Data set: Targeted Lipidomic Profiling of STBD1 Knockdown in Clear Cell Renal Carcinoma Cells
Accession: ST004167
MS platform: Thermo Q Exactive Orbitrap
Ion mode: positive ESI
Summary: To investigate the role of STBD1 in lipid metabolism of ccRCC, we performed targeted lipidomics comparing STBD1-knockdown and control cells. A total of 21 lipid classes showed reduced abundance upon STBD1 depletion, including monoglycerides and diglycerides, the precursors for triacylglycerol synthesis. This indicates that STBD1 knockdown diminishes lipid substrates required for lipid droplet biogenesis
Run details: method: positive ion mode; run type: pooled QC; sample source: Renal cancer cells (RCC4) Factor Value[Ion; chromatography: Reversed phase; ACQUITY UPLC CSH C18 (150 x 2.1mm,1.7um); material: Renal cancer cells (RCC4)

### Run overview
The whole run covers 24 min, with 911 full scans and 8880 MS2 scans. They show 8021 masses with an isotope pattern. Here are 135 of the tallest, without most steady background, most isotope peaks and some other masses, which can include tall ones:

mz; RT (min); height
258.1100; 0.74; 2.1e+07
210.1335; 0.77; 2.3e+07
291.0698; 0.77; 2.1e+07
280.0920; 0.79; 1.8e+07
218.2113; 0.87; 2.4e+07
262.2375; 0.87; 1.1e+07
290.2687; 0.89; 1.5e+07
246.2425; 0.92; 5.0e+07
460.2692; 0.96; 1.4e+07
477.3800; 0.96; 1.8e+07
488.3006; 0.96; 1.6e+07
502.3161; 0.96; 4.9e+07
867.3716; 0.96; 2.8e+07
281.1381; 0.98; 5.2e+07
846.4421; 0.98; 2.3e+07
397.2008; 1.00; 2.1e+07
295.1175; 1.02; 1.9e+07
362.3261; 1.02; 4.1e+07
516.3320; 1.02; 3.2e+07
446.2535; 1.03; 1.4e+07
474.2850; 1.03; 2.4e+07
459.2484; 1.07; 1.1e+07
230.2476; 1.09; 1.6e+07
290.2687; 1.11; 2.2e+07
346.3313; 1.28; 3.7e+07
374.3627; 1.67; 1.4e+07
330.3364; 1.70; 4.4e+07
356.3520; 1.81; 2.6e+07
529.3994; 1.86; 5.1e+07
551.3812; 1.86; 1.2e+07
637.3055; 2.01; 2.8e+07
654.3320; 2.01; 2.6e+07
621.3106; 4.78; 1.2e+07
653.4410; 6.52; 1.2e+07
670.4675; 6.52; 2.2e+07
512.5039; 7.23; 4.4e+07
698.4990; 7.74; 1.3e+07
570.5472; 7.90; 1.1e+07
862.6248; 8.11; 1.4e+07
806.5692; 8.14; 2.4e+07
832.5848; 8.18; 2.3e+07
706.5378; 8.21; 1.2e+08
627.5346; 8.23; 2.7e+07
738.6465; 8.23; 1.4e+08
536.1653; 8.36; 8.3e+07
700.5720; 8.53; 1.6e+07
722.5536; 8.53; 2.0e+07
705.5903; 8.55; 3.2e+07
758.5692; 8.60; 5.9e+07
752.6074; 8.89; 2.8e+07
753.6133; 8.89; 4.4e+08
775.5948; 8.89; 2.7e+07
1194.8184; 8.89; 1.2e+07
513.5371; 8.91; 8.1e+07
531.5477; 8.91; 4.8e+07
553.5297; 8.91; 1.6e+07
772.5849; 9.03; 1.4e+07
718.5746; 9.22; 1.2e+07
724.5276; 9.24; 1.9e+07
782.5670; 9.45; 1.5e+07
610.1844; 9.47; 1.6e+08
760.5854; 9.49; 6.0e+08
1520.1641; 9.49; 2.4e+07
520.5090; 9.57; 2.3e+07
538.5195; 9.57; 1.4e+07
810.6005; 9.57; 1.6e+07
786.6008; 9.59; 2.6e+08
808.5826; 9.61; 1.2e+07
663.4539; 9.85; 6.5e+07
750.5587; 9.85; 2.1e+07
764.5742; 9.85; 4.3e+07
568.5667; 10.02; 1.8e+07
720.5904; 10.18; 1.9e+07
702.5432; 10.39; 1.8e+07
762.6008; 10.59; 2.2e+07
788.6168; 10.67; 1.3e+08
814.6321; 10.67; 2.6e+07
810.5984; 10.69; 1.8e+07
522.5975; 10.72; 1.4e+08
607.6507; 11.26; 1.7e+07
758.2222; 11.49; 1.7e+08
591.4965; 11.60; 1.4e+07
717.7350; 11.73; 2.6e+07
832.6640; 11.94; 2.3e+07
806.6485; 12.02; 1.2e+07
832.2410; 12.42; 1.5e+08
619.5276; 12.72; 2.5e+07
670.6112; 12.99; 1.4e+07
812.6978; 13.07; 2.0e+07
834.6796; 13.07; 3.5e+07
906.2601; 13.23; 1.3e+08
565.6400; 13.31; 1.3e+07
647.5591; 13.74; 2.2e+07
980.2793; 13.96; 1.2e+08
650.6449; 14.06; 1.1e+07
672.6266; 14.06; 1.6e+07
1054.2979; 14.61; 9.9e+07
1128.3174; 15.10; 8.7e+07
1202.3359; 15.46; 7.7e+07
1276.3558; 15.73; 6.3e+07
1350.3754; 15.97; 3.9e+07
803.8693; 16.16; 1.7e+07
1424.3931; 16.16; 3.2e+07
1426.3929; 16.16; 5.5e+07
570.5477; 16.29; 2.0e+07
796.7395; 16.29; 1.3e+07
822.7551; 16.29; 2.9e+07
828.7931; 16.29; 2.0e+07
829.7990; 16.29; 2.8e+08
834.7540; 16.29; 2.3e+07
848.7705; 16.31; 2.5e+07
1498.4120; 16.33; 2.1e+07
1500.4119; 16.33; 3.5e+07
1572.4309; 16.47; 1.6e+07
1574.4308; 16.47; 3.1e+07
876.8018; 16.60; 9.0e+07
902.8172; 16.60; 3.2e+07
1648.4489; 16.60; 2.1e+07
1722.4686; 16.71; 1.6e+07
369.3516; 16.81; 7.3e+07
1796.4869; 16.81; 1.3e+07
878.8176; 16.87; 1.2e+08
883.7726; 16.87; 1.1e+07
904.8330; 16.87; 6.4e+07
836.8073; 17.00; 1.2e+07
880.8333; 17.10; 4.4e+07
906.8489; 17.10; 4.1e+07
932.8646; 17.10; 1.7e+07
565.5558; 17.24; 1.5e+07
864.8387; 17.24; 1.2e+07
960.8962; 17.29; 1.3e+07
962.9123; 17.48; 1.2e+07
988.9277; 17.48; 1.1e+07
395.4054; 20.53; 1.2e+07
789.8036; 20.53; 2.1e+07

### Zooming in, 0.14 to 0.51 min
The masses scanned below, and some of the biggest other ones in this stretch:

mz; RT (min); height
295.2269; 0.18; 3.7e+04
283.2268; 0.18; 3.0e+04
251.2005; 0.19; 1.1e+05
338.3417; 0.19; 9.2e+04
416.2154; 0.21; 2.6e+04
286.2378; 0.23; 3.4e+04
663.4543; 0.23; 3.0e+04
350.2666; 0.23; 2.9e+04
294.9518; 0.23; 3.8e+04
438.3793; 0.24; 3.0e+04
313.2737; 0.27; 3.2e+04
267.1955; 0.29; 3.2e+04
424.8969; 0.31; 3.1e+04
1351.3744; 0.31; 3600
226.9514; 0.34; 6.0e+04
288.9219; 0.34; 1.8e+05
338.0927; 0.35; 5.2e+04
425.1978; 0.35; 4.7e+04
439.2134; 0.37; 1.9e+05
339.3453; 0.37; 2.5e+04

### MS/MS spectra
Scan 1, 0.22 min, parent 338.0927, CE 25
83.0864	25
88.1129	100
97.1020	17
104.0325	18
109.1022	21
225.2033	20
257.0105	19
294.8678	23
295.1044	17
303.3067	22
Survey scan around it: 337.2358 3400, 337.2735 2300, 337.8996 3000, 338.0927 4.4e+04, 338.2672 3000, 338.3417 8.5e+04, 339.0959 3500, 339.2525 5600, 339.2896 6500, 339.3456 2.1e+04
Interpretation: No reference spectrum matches. No formula scored well. Fragments with one fitting formula: 109.1022 C8H13+, 97.1020 C7H13+, 88.1129 C5H14N+, 83.0864 C6H11+. The spectrum may be mixed.

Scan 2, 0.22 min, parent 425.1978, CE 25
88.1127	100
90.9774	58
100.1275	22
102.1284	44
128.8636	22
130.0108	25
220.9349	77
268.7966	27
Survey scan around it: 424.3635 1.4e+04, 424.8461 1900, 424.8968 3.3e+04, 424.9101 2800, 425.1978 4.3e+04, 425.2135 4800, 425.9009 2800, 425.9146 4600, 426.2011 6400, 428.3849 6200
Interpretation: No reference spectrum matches. No formula scored well. Fragments with one fitting formula: 102.1284 C6H16N+, 88.1127 C5H14N+.

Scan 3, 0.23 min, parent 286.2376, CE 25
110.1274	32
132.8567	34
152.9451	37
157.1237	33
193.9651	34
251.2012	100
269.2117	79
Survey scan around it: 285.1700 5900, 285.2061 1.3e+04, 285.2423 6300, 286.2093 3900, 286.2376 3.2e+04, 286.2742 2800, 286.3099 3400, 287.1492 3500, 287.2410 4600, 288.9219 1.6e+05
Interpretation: Ion formula probably C16H32NO3+.
Assigned peaks: m/z 269.2117 C16H29O3+ (loss of NH3) | m/z 251.2012 C16H27O2+ (loss of H2O + NH3) | m/z 157.1237 C9H17O2+
Structure candidates for C16H28O3 [M+NH4]+, most likely first: 0.15 3-oxo-2-pentyl-cyclopentanehexanoic acid, CCCCCC1C(=O)CCC1CCCCCC(=O)O | 0.85 not listed

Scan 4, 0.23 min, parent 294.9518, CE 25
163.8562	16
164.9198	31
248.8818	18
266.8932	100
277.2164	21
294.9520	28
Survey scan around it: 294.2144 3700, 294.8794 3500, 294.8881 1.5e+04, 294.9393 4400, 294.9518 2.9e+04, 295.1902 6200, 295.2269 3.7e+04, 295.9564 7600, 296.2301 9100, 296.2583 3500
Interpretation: Reads as inorganic or metal-containing ion. The spectrum may be mixed.

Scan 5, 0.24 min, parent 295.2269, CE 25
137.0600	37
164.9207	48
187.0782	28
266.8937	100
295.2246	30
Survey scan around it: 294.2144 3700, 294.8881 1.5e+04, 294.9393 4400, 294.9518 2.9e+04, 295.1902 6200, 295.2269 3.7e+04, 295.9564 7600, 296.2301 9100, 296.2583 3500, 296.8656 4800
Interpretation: Ion formula probably C18H31O3+. This scan alone may not settle the call. Much of the strong signal is not assigned to this ion. The spectrum may be mixed.

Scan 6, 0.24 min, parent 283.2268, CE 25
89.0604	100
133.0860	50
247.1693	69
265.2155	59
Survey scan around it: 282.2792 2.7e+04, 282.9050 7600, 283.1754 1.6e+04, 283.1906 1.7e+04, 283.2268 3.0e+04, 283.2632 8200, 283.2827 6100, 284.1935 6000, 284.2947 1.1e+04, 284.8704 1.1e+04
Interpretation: Ion formula probably C17H31O3+. The spectrum may be mixed.

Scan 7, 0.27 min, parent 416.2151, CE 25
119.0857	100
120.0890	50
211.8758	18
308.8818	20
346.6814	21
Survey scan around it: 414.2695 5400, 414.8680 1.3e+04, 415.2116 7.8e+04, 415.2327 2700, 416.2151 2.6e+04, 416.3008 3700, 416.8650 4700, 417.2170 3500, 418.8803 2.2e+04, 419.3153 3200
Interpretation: Ion formula probably C24H31O6+. What was isolated is the M+1 isotope of that ion.

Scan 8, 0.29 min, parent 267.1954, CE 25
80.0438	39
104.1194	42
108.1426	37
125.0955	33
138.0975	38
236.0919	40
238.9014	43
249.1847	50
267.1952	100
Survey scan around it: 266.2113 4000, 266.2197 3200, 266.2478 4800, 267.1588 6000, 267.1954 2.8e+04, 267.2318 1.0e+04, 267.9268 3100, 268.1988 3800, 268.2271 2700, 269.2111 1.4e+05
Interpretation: Composition C16H27O3+; not identified further. This scan alone may not settle the call.

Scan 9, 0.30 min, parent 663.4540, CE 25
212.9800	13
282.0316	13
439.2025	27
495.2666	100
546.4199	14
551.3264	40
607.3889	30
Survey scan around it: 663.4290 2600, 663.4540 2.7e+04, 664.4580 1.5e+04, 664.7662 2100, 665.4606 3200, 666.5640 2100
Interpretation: Composition C42H64O4P+; not identified further. This scan alone may not settle the call.

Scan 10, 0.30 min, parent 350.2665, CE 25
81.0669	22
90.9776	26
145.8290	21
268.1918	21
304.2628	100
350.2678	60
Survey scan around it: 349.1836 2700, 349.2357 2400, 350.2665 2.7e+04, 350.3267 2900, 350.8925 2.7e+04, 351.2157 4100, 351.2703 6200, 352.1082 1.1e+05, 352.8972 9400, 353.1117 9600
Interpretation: Ion formula probably C19H37NNaO3+. This scan alone may not settle the call.
Assigned peaks: m/z 350.2678 C19H37NNaO3+ (precursor) | m/z 304.2628 C18H35NNaO+ (loss of CH2O2)
Structure candidates for C19H37NO3 [M+Na]+, most likely first: 0.07 Val-C14:0, CCCCCCCCCCCCCC(=O)NC(C(=O)O)C(C)C | 0.03 Ala-C16:0, CCCCCCCCCCCCCCCC(=O)NC(C)C(=O)O | 0.90 not listed

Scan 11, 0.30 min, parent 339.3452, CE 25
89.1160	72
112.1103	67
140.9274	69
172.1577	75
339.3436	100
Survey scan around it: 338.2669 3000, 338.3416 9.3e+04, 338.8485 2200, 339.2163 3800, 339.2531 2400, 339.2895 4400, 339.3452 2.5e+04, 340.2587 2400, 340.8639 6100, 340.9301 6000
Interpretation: Composition C22H44NO+; not identified further. What was isolated is the M+1 isotope of that ion.

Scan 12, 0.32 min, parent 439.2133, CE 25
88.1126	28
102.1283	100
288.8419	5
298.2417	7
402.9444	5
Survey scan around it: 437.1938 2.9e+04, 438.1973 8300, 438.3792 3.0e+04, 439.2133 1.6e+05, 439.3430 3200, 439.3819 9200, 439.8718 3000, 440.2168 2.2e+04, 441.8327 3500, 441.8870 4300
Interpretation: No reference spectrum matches. No formula scored well. Fragments with one fitting formula: 102.1283 C6H16N+, 88.1126 C5H14N+.

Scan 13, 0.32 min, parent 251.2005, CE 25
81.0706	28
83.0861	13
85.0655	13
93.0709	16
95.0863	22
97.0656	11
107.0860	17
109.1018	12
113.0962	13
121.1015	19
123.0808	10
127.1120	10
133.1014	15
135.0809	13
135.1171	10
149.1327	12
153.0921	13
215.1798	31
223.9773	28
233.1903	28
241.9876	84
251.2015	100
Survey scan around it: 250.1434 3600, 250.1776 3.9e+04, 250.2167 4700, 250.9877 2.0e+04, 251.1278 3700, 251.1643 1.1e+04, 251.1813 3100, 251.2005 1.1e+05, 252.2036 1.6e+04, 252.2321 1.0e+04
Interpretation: Composition C16H27O2+; not identified further.
Assigned peaks: m/z 251.2015 C16H27O2+ (precursor) | m/z 233.1903 C16H25O+ (loss of H2O) | m/z 215.1798 C16H23+ (loss of 2 H2O) | m/z 153.0921 C9H13O2+ (loss of C7H14) | m/z 149.1327 C11H17+ | m/z 135.1171 C10H15+ | m/z 135.0809 C9H11O+ | m/z 133.1014 C10H13+ | m/z 127.1120 C8H15O+ | m/z 123.0808 C8H11O+ | m/z 121.1015 C9H13+ | m/z 113.0962 C7H13O+ | m/z 109.1018 C8H13+ | m/z 107.0860 C8H11+ | m/z 97.0656 C6H9O+ | m/z 95.0863 C7H11+ | m/z 93.0709 C7H9+ | m/z 85.0655 C5H9O+ | m/z 83.0861 C6H11+ | m/z 81.0706 C6H9+

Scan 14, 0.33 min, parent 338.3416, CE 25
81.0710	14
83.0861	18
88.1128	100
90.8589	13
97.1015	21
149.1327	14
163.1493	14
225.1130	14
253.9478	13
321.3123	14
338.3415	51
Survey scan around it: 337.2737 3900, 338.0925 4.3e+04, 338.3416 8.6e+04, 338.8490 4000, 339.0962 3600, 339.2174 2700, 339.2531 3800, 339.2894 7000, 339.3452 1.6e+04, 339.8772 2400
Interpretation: Ion formula probably C22H44NO+.
Assigned peaks: m/z 338.3415 C22H44NO+ (precursor) | m/z 163.1493 C12H19+ | m/z 149.1327 C11H17+ | m/z 97.1015 C7H13+ | m/z 88.1128 C5H14N+ | m/z 83.0861 C6H11+ | m/z 81.0710 C6H9+
Structure candidates for C22H43NO [M+H]+, most likely first: 0.43 N-pentylheptadec-9-enamide, CCCCCCCC=CCCCCCCCC(=O)NCCCCC | 0.57 not listed

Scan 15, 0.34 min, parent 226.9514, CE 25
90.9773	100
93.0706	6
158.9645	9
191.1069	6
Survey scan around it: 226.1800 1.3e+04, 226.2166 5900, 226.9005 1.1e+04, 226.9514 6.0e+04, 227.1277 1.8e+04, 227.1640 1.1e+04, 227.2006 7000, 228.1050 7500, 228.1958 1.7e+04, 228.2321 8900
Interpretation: Reads as salt cluster ion.

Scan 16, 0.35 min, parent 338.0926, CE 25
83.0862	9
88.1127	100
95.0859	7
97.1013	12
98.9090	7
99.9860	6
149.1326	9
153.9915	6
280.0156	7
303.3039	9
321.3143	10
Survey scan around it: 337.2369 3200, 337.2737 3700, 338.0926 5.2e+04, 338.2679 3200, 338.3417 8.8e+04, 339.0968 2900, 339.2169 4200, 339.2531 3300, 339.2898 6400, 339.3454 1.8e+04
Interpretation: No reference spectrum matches. No formula scored well. Fragments with one fitting formula: 97.1013 C7H13+, 95.0859 C7H11+, 88.1127 C5H14N+, 83.0862 C6H11+. The spectrum may be mixed.

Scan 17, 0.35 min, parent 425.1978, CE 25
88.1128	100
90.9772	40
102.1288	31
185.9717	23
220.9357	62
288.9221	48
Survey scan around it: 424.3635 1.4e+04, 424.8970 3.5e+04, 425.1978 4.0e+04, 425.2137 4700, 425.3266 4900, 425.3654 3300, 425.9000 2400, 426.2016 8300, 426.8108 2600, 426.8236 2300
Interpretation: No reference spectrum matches. No formula scored well. Fragments with one fitting formula: 102.1288 C6H16N+, 88.1128 C5H14N+. The spectrum may be mixed.

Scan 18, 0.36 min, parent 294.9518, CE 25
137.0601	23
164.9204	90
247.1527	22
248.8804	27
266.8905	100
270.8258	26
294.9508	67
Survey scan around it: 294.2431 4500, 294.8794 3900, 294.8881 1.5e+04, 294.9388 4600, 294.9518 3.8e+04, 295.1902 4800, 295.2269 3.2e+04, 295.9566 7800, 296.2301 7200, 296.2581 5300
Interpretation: Reads as inorganic or metal-containing ion. The spectrum may be mixed.

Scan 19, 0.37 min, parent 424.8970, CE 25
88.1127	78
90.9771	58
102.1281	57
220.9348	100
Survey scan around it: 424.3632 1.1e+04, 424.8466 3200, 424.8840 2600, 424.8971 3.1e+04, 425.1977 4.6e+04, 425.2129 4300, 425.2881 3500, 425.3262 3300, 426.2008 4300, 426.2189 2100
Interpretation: Reads as inorganic or metal-containing ion. The spectrum may be mixed.

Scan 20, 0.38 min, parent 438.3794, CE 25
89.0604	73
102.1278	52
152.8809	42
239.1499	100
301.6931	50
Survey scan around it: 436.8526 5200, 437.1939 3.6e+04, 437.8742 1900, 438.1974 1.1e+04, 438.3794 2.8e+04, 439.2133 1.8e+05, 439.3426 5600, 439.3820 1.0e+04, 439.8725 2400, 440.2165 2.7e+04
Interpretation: Composition C23H52NO6+; not identified further. Likely class: Organooxygen compounds. This scan alone may not settle the call.
Assigned peaks: m/z 239.1499 C10H23O6+

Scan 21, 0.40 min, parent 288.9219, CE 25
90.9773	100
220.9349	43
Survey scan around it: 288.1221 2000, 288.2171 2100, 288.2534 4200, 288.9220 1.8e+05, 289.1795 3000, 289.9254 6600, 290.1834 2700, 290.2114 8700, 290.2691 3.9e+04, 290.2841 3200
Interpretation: Reads as inorganic or metal-containing ion.

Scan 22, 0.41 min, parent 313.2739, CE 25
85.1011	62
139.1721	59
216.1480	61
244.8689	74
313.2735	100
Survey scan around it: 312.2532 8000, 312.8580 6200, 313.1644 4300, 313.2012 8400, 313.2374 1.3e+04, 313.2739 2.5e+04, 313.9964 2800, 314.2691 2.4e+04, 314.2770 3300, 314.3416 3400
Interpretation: Ion formula probably C19H37O3+. This scan alone may not settle the call. Much of the strong signal is not assigned to this ion. The spectrum may be mixed.

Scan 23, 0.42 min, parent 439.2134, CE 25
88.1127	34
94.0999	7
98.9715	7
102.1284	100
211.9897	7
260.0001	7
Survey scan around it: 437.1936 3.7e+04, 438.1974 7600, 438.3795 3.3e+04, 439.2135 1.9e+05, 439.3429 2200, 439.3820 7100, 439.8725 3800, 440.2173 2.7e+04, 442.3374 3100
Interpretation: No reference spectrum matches. No formula scored well. Fragments with one fitting formula: 102.1284 C6H16N+, 88.1127 C5H14N+.

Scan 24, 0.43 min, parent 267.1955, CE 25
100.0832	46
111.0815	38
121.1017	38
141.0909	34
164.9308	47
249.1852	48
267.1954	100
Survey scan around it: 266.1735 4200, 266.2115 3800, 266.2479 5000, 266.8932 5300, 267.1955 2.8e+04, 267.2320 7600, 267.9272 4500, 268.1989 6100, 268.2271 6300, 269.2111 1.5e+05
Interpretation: Ion formula probably C16H27O3+.
Assigned peaks: m/z 267.1954 C16H27O3+ (precursor) | m/z 249.1852 C16H25O2+ (loss of H2O) | m/z 141.0909 C8H13O2+ | m/z 121.1017 C9H13+ | m/z 111.0815 C7H11O+
Structure candidates for C16H26O3 [M+H]+, most likely first: 0.07 CC1=CC(C)C(O)C(C)C=CCCCCC(=O)OC1 | 0.93 not listed

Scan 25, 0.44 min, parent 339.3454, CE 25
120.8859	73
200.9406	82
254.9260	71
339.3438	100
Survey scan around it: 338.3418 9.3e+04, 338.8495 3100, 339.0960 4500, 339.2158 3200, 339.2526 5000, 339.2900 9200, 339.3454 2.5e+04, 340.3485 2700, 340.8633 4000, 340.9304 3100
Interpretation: Composition C22H44NO+; not identified further. What was isolated is the M+1 isotope of that ion.

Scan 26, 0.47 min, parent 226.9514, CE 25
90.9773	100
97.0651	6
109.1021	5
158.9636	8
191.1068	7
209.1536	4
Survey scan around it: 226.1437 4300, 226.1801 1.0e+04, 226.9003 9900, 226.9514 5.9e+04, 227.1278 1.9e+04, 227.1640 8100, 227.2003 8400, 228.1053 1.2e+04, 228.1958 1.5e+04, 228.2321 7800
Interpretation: Reads as salt cluster ion.

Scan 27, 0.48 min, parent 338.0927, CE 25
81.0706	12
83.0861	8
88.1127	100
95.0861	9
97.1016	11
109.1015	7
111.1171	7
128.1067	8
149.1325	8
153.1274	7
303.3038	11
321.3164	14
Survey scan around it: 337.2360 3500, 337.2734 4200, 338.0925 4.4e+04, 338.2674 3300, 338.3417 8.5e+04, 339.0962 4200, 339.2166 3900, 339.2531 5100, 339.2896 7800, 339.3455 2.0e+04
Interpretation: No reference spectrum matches. No formula scored well. Fragments with one fitting formula: 111.1171 C8H15+, 109.1015 C8H13+, 97.1016 C7H13+, 95.0861 C7H11+, 88.1127 C5H14N+, 83.0861 C6H11+, 81.0706 C6H9+. The spectrum may be mixed.

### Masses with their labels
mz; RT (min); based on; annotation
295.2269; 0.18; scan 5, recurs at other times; tentatively C18H31O3+ (the spectrum may be mixed) (perhaps background, or a peak's tail)
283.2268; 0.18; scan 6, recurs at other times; tentatively C17H31O3+ (the spectrum may be mixed) (perhaps background, or a peak's tail)
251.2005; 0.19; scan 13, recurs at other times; C16H27O2+ (perhaps background, or a peak's tail)
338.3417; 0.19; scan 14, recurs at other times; tentatively C22H44NO+ (perhaps background, or a peak's tail)
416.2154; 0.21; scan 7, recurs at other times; perhaps an isotope peak of C24H31O6+ (perhaps background, or a peak's tail)
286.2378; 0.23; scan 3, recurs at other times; tentatively C16H32NO3+ (perhaps background, or a peak's tail)
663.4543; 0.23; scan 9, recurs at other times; probably C42H64O4P+ (perhaps background, or a peak's tail)
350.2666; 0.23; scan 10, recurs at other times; tentatively C19H37NNaO3+ (perhaps background, or a peak's tail)
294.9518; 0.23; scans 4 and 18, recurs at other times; probably an inorganic or metal-containing ion (perhaps background, or a peak's tail)
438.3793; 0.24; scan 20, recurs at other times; probably C23H52NO6+ (perhaps background, or a peak's tail)
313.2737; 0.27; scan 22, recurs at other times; tentatively C19H37O3+ (the spectrum may be mixed) (perhaps background, or a peak's tail)
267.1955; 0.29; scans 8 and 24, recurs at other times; probably C16H27O3+ (perhaps background, or a peak's tail)
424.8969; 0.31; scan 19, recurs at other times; probably an inorganic or metal-containing ion (perhaps background, or a peak's tail)
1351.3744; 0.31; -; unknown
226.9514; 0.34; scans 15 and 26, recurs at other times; probably a salt cluster ion (perhaps background, or a peak's tail)
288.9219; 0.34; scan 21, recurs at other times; probably an inorganic or metal-containing ion (perhaps background, or a peak's tail)
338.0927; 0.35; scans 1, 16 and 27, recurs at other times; unknown (perhaps background, or a peak's tail)
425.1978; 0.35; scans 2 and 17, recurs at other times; unknown (perhaps background, or a peak's tail)
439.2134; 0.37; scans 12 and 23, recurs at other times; unknown (perhaps background, or a peak's tail)
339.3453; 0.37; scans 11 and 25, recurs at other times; perhaps an isotope peak of C22H44NO+ (perhaps background, or a peak's tail)